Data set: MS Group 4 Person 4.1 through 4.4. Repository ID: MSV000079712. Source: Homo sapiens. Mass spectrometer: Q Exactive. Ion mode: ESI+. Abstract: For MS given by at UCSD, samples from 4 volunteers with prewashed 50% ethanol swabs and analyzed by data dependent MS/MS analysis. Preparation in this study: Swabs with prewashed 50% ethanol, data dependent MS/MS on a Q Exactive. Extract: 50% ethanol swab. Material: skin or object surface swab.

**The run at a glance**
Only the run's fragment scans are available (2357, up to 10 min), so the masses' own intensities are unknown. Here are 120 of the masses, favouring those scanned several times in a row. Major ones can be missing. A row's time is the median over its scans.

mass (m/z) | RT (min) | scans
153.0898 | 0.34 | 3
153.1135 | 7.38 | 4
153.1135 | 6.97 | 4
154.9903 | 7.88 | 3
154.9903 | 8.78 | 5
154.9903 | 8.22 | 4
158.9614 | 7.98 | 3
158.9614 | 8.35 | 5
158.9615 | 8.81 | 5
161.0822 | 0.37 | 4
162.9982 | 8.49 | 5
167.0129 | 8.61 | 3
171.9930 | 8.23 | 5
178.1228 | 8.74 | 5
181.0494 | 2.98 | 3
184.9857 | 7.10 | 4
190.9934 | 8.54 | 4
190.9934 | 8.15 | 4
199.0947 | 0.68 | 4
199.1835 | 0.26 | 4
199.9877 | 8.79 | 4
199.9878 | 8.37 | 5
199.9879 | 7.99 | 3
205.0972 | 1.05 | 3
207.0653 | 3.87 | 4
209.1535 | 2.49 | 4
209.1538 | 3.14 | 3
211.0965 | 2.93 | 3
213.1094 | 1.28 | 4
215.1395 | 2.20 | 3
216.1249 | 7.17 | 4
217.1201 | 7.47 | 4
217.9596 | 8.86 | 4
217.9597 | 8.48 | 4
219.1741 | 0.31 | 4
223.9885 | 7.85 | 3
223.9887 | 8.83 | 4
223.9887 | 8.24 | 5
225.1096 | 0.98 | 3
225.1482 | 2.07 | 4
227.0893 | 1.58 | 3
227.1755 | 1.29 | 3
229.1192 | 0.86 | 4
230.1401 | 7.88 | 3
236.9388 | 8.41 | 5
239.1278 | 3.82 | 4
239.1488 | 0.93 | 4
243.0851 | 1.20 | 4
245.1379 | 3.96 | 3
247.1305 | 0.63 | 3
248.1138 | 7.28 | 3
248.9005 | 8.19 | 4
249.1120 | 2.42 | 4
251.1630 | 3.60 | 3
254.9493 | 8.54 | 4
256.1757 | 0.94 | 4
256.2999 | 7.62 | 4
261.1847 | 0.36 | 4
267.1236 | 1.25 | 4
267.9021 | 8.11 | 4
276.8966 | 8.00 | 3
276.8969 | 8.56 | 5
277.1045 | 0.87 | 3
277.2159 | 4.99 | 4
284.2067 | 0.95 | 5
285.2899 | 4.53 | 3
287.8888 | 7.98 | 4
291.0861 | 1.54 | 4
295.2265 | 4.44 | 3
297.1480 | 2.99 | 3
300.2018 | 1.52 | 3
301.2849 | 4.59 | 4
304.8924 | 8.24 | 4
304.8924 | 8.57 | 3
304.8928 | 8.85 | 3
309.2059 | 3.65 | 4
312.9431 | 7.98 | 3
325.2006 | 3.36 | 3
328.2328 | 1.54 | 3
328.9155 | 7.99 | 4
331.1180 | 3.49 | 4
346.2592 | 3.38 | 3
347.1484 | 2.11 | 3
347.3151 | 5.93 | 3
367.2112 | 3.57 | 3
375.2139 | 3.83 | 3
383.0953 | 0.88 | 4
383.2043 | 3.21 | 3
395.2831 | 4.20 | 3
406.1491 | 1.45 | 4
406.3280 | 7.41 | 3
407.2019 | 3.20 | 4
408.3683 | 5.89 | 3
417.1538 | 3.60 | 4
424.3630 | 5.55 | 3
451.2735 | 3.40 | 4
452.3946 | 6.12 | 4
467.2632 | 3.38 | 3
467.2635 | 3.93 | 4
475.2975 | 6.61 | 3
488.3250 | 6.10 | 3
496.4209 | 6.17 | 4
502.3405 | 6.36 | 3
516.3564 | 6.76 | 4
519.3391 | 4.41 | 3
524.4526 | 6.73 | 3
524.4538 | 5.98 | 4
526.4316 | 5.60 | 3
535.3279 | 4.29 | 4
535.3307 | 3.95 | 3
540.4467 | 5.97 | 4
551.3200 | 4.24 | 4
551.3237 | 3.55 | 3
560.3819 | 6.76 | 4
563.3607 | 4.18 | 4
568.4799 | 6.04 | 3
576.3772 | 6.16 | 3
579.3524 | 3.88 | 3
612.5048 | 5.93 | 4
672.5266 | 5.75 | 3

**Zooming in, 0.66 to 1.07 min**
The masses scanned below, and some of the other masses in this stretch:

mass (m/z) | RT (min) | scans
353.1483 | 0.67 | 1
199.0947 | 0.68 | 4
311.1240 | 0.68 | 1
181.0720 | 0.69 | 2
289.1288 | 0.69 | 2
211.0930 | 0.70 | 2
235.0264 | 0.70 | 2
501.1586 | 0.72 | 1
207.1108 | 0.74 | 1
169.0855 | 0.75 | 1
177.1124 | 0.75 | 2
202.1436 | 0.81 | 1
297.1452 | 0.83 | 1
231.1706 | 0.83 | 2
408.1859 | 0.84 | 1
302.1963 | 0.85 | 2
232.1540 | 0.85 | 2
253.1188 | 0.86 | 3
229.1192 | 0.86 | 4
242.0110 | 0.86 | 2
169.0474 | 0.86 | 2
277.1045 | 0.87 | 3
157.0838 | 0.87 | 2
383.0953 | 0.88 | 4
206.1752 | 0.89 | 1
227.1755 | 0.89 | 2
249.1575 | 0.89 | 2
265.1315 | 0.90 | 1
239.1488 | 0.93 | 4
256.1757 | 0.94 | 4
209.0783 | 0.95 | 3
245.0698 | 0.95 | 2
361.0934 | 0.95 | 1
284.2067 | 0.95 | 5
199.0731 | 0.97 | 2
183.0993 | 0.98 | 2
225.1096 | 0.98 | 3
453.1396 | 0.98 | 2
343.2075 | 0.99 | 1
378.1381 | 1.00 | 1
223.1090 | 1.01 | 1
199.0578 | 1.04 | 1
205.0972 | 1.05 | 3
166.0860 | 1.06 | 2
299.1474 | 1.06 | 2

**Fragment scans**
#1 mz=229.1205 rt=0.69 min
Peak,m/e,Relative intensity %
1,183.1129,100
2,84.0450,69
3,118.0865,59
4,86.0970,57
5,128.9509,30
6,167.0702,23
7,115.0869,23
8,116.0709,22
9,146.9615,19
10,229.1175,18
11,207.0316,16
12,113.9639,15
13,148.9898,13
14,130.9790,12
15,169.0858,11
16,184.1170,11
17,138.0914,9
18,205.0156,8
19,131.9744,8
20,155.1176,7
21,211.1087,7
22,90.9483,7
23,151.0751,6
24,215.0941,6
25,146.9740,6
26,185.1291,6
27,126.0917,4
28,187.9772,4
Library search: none. Formula: undetermined. Low-mass fragments fit 118.0865 C5H12NO2+, 116.0709 C5H10NO2+, 115.0869 C5H11N2O+, 86.0970 C5H12N+, 84.0450 C4H6NO+.

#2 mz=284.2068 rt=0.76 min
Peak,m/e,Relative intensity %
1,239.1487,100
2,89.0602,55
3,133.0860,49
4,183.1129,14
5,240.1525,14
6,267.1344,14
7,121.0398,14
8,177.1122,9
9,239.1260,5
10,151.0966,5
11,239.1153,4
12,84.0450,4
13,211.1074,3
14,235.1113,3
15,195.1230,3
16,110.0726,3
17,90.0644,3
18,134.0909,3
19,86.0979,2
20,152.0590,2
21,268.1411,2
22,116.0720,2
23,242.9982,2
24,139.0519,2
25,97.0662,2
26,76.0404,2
Ion C12H30NO6+, likely [M+NH4]+ of C12H26O6; structure open. Likely class: Organooxygen compounds. This scan alone may not settle the call.
Ranked candidates for C12H26O6 [M+NH4]+: 3,6,9,12,15-Pentaoxaheptadecan-1-ol, CCOCCOCCOCCOCCOCCO: 0.49; not listed: 0.51
Assigned peaks: 89.0602 C4H9O2+; 133.0860 C6H13O3+; 151.0966 C6H15O4+ (C6H15NO2 lost); 239.1487 C10H23O6+ (C2H7N lost)

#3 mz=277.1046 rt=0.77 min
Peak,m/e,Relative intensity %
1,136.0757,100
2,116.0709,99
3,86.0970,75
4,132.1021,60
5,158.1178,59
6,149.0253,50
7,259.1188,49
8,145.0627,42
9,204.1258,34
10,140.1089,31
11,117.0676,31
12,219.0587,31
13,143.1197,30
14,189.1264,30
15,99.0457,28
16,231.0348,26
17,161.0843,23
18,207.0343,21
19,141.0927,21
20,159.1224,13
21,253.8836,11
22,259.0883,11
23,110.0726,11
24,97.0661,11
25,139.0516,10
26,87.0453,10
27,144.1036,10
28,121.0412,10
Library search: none. Formula: undetermined. Neutral losses: C5H8O4 to 145.0627. Low-mass fragments fit 158.1178 C8H16NO2+, 132.1021 C6H14NO2+, 116.0709 C5H10NO2+, 86.0970 C5H12N+.

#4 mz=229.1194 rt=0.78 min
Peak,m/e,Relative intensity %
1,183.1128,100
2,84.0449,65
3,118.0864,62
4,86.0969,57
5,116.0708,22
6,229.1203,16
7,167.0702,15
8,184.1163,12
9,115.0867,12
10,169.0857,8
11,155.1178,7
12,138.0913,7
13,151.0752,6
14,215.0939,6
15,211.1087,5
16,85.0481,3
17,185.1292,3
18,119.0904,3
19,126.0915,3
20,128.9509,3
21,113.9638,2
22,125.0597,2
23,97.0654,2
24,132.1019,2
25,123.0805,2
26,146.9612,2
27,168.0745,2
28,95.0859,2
Tentative composition C10H17N2O4+. This scan alone may not settle the call.
Assigned peaks: 84.0449 C4H6NO+ (C6H11NO3 lost); 86.0969 C5H12N+ (C5H5NO4 lost); 115.0867 C5H11N2O+ (C5H6O3 lost); 116.0708 C5H10NO2+ (C5H7NO2 lost); 118.0864 C5H12NO2+ (C5H5NO2 lost); 138.0913 C8H12NO+ (C2H5NO3 lost); 151.0752 C9H11O2+ (CH6N2O2 lost); 155.1178 C8H15N2O+ (C2H2O3 lost); 167.0702 C9H11O3+ (CH6N2O lost); 169.0857 C9H13O3+ (CH4N2O lost); 183.1128 C9H15N2O2+ (CH2O2 lost); 211.1087 C10H15N2O3+ (H2O lost); 229.1203 C10H17N2O4+ (precursor)

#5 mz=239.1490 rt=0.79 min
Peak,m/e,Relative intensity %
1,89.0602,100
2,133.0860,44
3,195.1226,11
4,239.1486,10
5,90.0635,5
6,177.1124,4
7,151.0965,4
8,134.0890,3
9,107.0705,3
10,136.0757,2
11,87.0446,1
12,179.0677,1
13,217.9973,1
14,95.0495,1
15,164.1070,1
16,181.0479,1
[M+H]+ of C10H22O6, probably pentaethylene glycol, OCCOCCOCCOCCOCCO. Likely class: Organooxygen compounds.
Ranked candidates for C10H22O6 [M+H]+: pentaethylene glycol, OCCOCCOCCOCCOCCO: 0.90; not listed: 0.10
Assigned peaks: 89.0602 C4H9O2+ (*CCOCCO); 133.0860 C6H13O3+ (*CCOCCOCCO); 177.1124 C8H17O4+ (*CCOCCOCCOCCO); 195.1226 C8H19O5+ (C2H4O lost); 239.1486 C10H23O6+ (precursor)

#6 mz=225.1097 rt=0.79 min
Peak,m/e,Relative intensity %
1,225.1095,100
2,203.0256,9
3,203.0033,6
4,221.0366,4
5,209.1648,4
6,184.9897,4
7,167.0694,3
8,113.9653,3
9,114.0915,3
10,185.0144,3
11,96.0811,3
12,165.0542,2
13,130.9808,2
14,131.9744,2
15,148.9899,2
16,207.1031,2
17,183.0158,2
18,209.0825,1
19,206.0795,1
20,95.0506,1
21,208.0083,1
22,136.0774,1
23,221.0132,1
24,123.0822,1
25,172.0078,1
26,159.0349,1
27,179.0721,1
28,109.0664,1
Tentative composition C10H18NaO4+.

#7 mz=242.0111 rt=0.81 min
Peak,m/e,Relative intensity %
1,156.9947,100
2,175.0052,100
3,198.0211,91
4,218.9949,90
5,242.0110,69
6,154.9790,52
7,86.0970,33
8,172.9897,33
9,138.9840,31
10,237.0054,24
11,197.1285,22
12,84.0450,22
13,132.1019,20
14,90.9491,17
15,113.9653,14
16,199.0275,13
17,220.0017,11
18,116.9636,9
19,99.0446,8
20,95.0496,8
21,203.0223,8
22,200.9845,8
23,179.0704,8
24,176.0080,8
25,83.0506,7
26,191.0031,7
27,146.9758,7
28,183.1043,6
Likely iron adduct ion: FeC8H12NO4+.

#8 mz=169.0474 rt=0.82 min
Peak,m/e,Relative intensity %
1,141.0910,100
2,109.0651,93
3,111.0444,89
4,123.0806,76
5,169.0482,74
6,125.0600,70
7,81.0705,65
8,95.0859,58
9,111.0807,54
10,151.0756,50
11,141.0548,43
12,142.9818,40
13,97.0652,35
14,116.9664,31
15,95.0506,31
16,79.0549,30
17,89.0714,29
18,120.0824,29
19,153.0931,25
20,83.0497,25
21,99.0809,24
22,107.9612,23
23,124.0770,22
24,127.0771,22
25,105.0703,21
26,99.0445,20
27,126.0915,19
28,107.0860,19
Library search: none. Formula: undetermined. Low-mass fragments fit 99.0445 C5H7O2+, 97.0652 C6H9O+, 89.0714 C3H9N2O+, 83.0497 C5H7O+.

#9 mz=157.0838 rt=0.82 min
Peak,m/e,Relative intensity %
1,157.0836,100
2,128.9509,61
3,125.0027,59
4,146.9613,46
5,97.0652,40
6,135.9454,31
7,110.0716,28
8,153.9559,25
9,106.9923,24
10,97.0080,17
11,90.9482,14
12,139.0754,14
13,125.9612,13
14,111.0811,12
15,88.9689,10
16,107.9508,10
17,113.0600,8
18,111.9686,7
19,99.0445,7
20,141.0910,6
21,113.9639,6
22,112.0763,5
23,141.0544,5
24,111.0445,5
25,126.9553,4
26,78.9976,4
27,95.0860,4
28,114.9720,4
Tentative composition C6H14NaO3+. The call may need more than this one scan. Some main peaks are unassigned, so the spectrum may be mixed.

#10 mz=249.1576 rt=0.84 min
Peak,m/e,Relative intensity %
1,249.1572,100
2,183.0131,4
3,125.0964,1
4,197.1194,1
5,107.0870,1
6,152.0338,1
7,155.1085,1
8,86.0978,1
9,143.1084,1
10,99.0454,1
The ion is C12H22N2NaO2+. Another ion of the same compound would help confirm this.

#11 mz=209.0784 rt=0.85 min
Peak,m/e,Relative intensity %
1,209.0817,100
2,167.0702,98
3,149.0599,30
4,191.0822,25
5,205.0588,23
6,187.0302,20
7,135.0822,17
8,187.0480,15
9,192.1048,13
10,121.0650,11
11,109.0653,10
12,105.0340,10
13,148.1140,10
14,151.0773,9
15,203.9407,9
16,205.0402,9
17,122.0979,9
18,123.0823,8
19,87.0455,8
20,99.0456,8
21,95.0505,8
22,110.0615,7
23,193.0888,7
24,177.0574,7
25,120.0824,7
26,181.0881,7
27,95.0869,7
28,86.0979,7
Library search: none. Formula: undetermined. Low-mass fragments fit 109.0653 C7H9O+.

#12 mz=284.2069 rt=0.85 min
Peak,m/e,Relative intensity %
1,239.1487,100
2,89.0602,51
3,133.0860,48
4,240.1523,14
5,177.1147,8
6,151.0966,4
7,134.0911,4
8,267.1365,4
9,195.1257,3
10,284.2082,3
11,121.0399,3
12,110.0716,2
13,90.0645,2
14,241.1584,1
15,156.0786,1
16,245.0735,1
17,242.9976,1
Tentatively 3,6,9,12,15-Pentaoxaheptadecan-1-ol, CCOCCOCCOCCOCCOCCO (C12H26O6, [M+NH4]+). Likely class: Organooxygen compounds.
Ranked candidates for C12H26O6 [M+NH4]+: 3,6,9,12,15-Pentaoxaheptadecan-1-ol, CCOCCOCCOCCOCCOCCO: 0.55; not listed: 0.45
Assigned peaks: 89.0602 C4H9O2+; 133.0860 C6H13O3+; 151.0966 C6H15O4+ (C6H15NO2 lost); 239.1487 C10H23O6+ (C2H7N lost); 284.2082 C12H30NO6+ (precursor)

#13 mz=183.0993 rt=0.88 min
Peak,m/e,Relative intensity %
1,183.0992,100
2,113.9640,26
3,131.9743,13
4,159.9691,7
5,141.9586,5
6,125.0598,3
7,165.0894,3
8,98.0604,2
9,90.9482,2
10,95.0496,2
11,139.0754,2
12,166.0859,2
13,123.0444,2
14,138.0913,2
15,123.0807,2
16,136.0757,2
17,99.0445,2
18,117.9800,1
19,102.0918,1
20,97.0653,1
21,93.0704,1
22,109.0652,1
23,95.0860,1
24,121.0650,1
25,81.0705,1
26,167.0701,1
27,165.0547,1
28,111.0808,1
Tentative composition C6H11N6O+. This scan alone may not settle the call.

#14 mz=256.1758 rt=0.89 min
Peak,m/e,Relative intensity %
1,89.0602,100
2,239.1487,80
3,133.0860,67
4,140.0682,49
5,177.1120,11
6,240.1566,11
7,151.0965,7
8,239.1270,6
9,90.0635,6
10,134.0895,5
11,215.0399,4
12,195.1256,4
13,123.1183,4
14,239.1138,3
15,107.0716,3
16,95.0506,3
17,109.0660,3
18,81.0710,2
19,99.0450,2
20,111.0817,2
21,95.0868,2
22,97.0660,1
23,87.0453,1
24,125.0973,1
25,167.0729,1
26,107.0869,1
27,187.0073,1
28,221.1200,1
Appears at about the same time as scan 5, and the two masses fit one molecule, C10H22O6, as [M+H]+ there and [M+NH4]+ here. [M+NH4]+ of C10H22O6, probably pentaethylene glycol, OCCOCCOCCOCCOCCO. Likely class: Organooxygen compounds.
Ranked candidates for C10H22O6 [M+NH4]+: pentaethylene glycol, OCCOCCOCCOCCOCCO: 0.82; not listed: 0.18
Assigned peaks: 89.0602 C4H9O2+ (*CCOCCO); 133.0860 C6H13O3+ (*CCOCCOCCO); 151.0965 C6H15O4+ (*OCCOCCOCCO); 177.1120 C8H17O4+ (*CCOCCOCCOCCO); 239.1487 C10H23O6+ (NH3 lost)

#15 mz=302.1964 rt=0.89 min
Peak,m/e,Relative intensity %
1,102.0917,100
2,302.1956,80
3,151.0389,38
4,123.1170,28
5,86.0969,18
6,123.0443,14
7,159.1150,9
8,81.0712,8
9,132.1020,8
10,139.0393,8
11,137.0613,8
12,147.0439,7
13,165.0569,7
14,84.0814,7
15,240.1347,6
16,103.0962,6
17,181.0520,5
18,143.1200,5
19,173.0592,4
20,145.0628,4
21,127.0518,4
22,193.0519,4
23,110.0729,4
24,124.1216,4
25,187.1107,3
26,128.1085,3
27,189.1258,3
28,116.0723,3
Tentatively CC1(C)CC(OC(=O)CCC(=O)O)CC(C)(C)N1CCO (C15H27NO5, [M+H]+).
Ranked candidates for C15H27NO5 [M+H]+: CC1(C)CC(OC(=O)CCC(=O)O)CC(C)(C)N1CCO: 0.69; not listed: 0.31
Assigned peaks: 84.0814 C5H10N+; 86.0969 C5H12N+; 102.0917 C5H12NO+; 123.0443 C7H7O2+; 123.1170 C9H15+ (C6H13NO5 lost); 132.1020 C6H14NO2+ (C9H14O3 lost); 139.0393 C7H7O3+; 147.0439 C9H7O2+; 151.0389 C8H7O3+; 302.1956 C15H28NO5+ (precursor)

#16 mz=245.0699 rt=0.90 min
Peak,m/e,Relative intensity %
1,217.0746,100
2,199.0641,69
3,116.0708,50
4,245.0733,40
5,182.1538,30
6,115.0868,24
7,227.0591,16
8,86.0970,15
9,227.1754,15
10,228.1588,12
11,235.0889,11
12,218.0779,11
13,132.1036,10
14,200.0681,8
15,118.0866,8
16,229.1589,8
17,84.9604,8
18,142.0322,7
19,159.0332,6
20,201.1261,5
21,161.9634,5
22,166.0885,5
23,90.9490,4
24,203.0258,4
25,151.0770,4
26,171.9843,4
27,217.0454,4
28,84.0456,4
Likely metal adduct ion. This scan alone may not settle the call.

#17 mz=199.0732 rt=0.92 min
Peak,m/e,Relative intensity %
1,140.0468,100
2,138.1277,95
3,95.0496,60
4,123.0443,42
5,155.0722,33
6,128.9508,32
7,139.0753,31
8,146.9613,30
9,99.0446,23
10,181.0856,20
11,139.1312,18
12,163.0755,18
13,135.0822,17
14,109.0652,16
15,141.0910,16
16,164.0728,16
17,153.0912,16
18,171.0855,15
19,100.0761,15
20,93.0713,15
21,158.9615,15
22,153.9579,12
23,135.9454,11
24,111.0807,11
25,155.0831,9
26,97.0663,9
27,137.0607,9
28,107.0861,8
The ion is C11H12NaO2+. Another ion of the same compound would help confirm this. Some main peaks are unassigned, so the spectrum may be mixed.

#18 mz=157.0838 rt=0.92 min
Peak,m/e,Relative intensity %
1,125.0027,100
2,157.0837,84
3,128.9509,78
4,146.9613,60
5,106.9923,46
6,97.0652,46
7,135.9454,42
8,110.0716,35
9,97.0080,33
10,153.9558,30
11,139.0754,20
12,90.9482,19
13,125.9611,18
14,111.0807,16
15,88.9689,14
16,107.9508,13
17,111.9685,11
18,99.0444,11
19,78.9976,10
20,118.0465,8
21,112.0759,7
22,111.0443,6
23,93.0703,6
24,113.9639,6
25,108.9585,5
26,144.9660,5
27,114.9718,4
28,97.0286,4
Tentative composition C6H14NaO3+. The call may need more than this one scan. Some main peaks are unassigned, so the spectrum may be mixed.

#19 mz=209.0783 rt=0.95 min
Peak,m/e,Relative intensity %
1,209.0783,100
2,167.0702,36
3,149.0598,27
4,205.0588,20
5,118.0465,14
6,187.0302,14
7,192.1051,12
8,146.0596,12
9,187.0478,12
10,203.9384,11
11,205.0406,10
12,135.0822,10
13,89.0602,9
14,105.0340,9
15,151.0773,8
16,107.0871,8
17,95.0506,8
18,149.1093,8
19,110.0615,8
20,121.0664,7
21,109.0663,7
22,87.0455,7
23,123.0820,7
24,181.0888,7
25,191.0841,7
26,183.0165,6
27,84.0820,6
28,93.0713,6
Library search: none. Formula: undetermined. Low-mass fragments fit 89.0602 C4H9O2+.

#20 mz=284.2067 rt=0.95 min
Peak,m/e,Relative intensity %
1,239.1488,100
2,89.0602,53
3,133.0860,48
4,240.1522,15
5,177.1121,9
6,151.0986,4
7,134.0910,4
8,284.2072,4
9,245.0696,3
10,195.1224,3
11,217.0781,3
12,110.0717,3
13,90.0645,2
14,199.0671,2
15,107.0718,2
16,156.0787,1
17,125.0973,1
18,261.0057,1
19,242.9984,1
Tentatively 3,6,9,12,15-Pentaoxaheptadecan-1-ol, CCOCCOCCOCCOCCOCCO (C12H26O6, [M+NH4]+). Likely class: Organooxygen compounds.
Ranked candidates for C12H26O6 [M+NH4]+: 3,6,9,12,15-Pentaoxaheptadecan-1-ol, CCOCCOCCOCCOCCOCCO: 0.54; not listed: 0.46
Assigned peaks: 89.0602 C4H9O2+; 133.0860 C6H13O3+; 239.1488 C10H23O6+ (C2H7N lost); 284.2072 C12H30NO6+ (precursor)

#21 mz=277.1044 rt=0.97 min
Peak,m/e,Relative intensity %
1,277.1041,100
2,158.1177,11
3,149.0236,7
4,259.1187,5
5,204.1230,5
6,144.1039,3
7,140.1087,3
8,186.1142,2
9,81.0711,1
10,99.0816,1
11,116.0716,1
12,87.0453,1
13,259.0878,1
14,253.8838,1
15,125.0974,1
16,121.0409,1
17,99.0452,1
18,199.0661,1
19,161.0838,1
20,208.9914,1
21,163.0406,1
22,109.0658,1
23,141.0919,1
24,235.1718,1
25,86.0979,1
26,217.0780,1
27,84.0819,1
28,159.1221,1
Appears at about the same time as scan 5, and together they fit one molecule, C10H22O6, as [M+H]+ there and [M+K]+ here. That would make the ion C10H22KO6+.

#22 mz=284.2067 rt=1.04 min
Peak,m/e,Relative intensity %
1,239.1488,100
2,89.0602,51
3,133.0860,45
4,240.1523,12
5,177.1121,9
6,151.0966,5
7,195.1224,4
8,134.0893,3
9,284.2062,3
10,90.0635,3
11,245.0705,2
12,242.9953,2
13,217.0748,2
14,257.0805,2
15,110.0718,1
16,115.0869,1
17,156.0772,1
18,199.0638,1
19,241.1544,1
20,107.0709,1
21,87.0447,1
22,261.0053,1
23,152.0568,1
Tentatively 3,6,9,12,15-Pentaoxaheptadecan-1-ol, CCOCCOCCOCCOCCOCCO (C12H26O6, [M+NH4]+). Likely class: Organooxygen compounds.
Ranked candidates for C12H26O6 [M+NH4]+: 3,6,9,12,15-Pentaoxaheptadecan-1-ol, CCOCCOCCOCCOCCOCCO: 0.55; not listed: 0.45
Assigned peaks: 89.0602 C4H9O2+; 133.0860 C6H13O3+; 151.0966 C6H15O4+ (C6H15NO2 lost); 195.1224 C8H19O5+ (C4H11NO lost); 239.1488 C10H23O6+ (C2H7N lost); 284.2062 C12H30NO6+ (precursor)

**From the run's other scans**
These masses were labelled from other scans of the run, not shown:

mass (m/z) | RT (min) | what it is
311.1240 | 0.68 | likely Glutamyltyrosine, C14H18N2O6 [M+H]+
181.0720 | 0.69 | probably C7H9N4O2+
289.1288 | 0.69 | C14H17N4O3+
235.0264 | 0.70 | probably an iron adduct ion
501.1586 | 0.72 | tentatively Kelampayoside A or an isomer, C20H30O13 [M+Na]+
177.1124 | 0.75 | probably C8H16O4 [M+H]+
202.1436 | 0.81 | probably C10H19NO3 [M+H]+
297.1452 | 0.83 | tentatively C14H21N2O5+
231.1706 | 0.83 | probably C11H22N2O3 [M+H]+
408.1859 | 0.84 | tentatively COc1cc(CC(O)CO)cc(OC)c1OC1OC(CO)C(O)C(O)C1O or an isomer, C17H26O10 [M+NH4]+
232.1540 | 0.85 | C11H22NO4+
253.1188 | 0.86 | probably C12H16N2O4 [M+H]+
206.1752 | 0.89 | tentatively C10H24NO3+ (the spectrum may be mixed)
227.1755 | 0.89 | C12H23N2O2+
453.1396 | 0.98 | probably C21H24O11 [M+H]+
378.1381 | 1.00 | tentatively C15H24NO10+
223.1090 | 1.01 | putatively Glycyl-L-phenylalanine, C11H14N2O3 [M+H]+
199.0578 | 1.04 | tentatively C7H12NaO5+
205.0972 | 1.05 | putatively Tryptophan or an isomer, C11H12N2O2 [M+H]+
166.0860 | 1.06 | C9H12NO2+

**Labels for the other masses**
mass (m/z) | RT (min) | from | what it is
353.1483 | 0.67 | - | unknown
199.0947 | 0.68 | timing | probably [M+Na]+ of the molecule that gives 177.1124 (C8H16O4)
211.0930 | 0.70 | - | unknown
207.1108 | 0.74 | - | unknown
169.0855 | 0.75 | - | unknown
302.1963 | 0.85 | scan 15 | tentatively CC1(C)CC(OC(=O)CCC(=O)O)CC(C)(C)N1CCO, C15H27NO5 [M+H]+, usually a lab contaminant
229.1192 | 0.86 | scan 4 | tentatively C10H17N2O4+
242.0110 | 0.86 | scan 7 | probably an iron adduct ion
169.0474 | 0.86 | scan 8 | unknown
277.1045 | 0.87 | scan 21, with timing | probably [M+K]+ of the molecule that gives 239.1488 (likely pentaethylene glycol), usually a lab contaminant
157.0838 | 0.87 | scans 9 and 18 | tentatively C6H14NaO3+ (the spectrum may be mixed)
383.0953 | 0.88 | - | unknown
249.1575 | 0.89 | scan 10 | probably C12H22N2NaO2+
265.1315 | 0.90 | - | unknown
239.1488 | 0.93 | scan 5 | likely pentaethylene glycol, C10H22O6 [M+H]+, usually a lab contaminant
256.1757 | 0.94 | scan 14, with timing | probably [M+NH4]+ of the molecule that gives 239.1488 (likely pentaethylene glycol), usually a lab contaminant
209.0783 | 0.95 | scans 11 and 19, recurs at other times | unknown (perhaps background, or a peak's tail)
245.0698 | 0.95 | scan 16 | probably a metal adduct ion
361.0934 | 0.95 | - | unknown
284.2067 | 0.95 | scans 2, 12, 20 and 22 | tentatively 3,6,9,12,15-Pentaoxaheptadecan-1-ol, C12H26O6 [M+NH4]+, usually a lab contaminant
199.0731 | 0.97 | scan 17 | probably C11H12NaO2+ (the spectrum may be mixed)
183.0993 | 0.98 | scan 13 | tentatively C6H11N6O+
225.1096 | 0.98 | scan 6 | tentatively C10H18NaO4+
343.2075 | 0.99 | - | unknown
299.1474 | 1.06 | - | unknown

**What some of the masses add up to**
- At 0.75 min, 2 masses probably come from one molecule, C8H16O4: 177.1124 [M+H]+ and 199.0947 [M+Na]+.
- At 0.93 min, 3 masses probably come from one molecule, likely pentaethylene glycol (C10H22O6), usually a lab contaminant: 239.1488 [M+H]+, 256.1757 [M+NH4]+ and 277.1045 [M+K]+.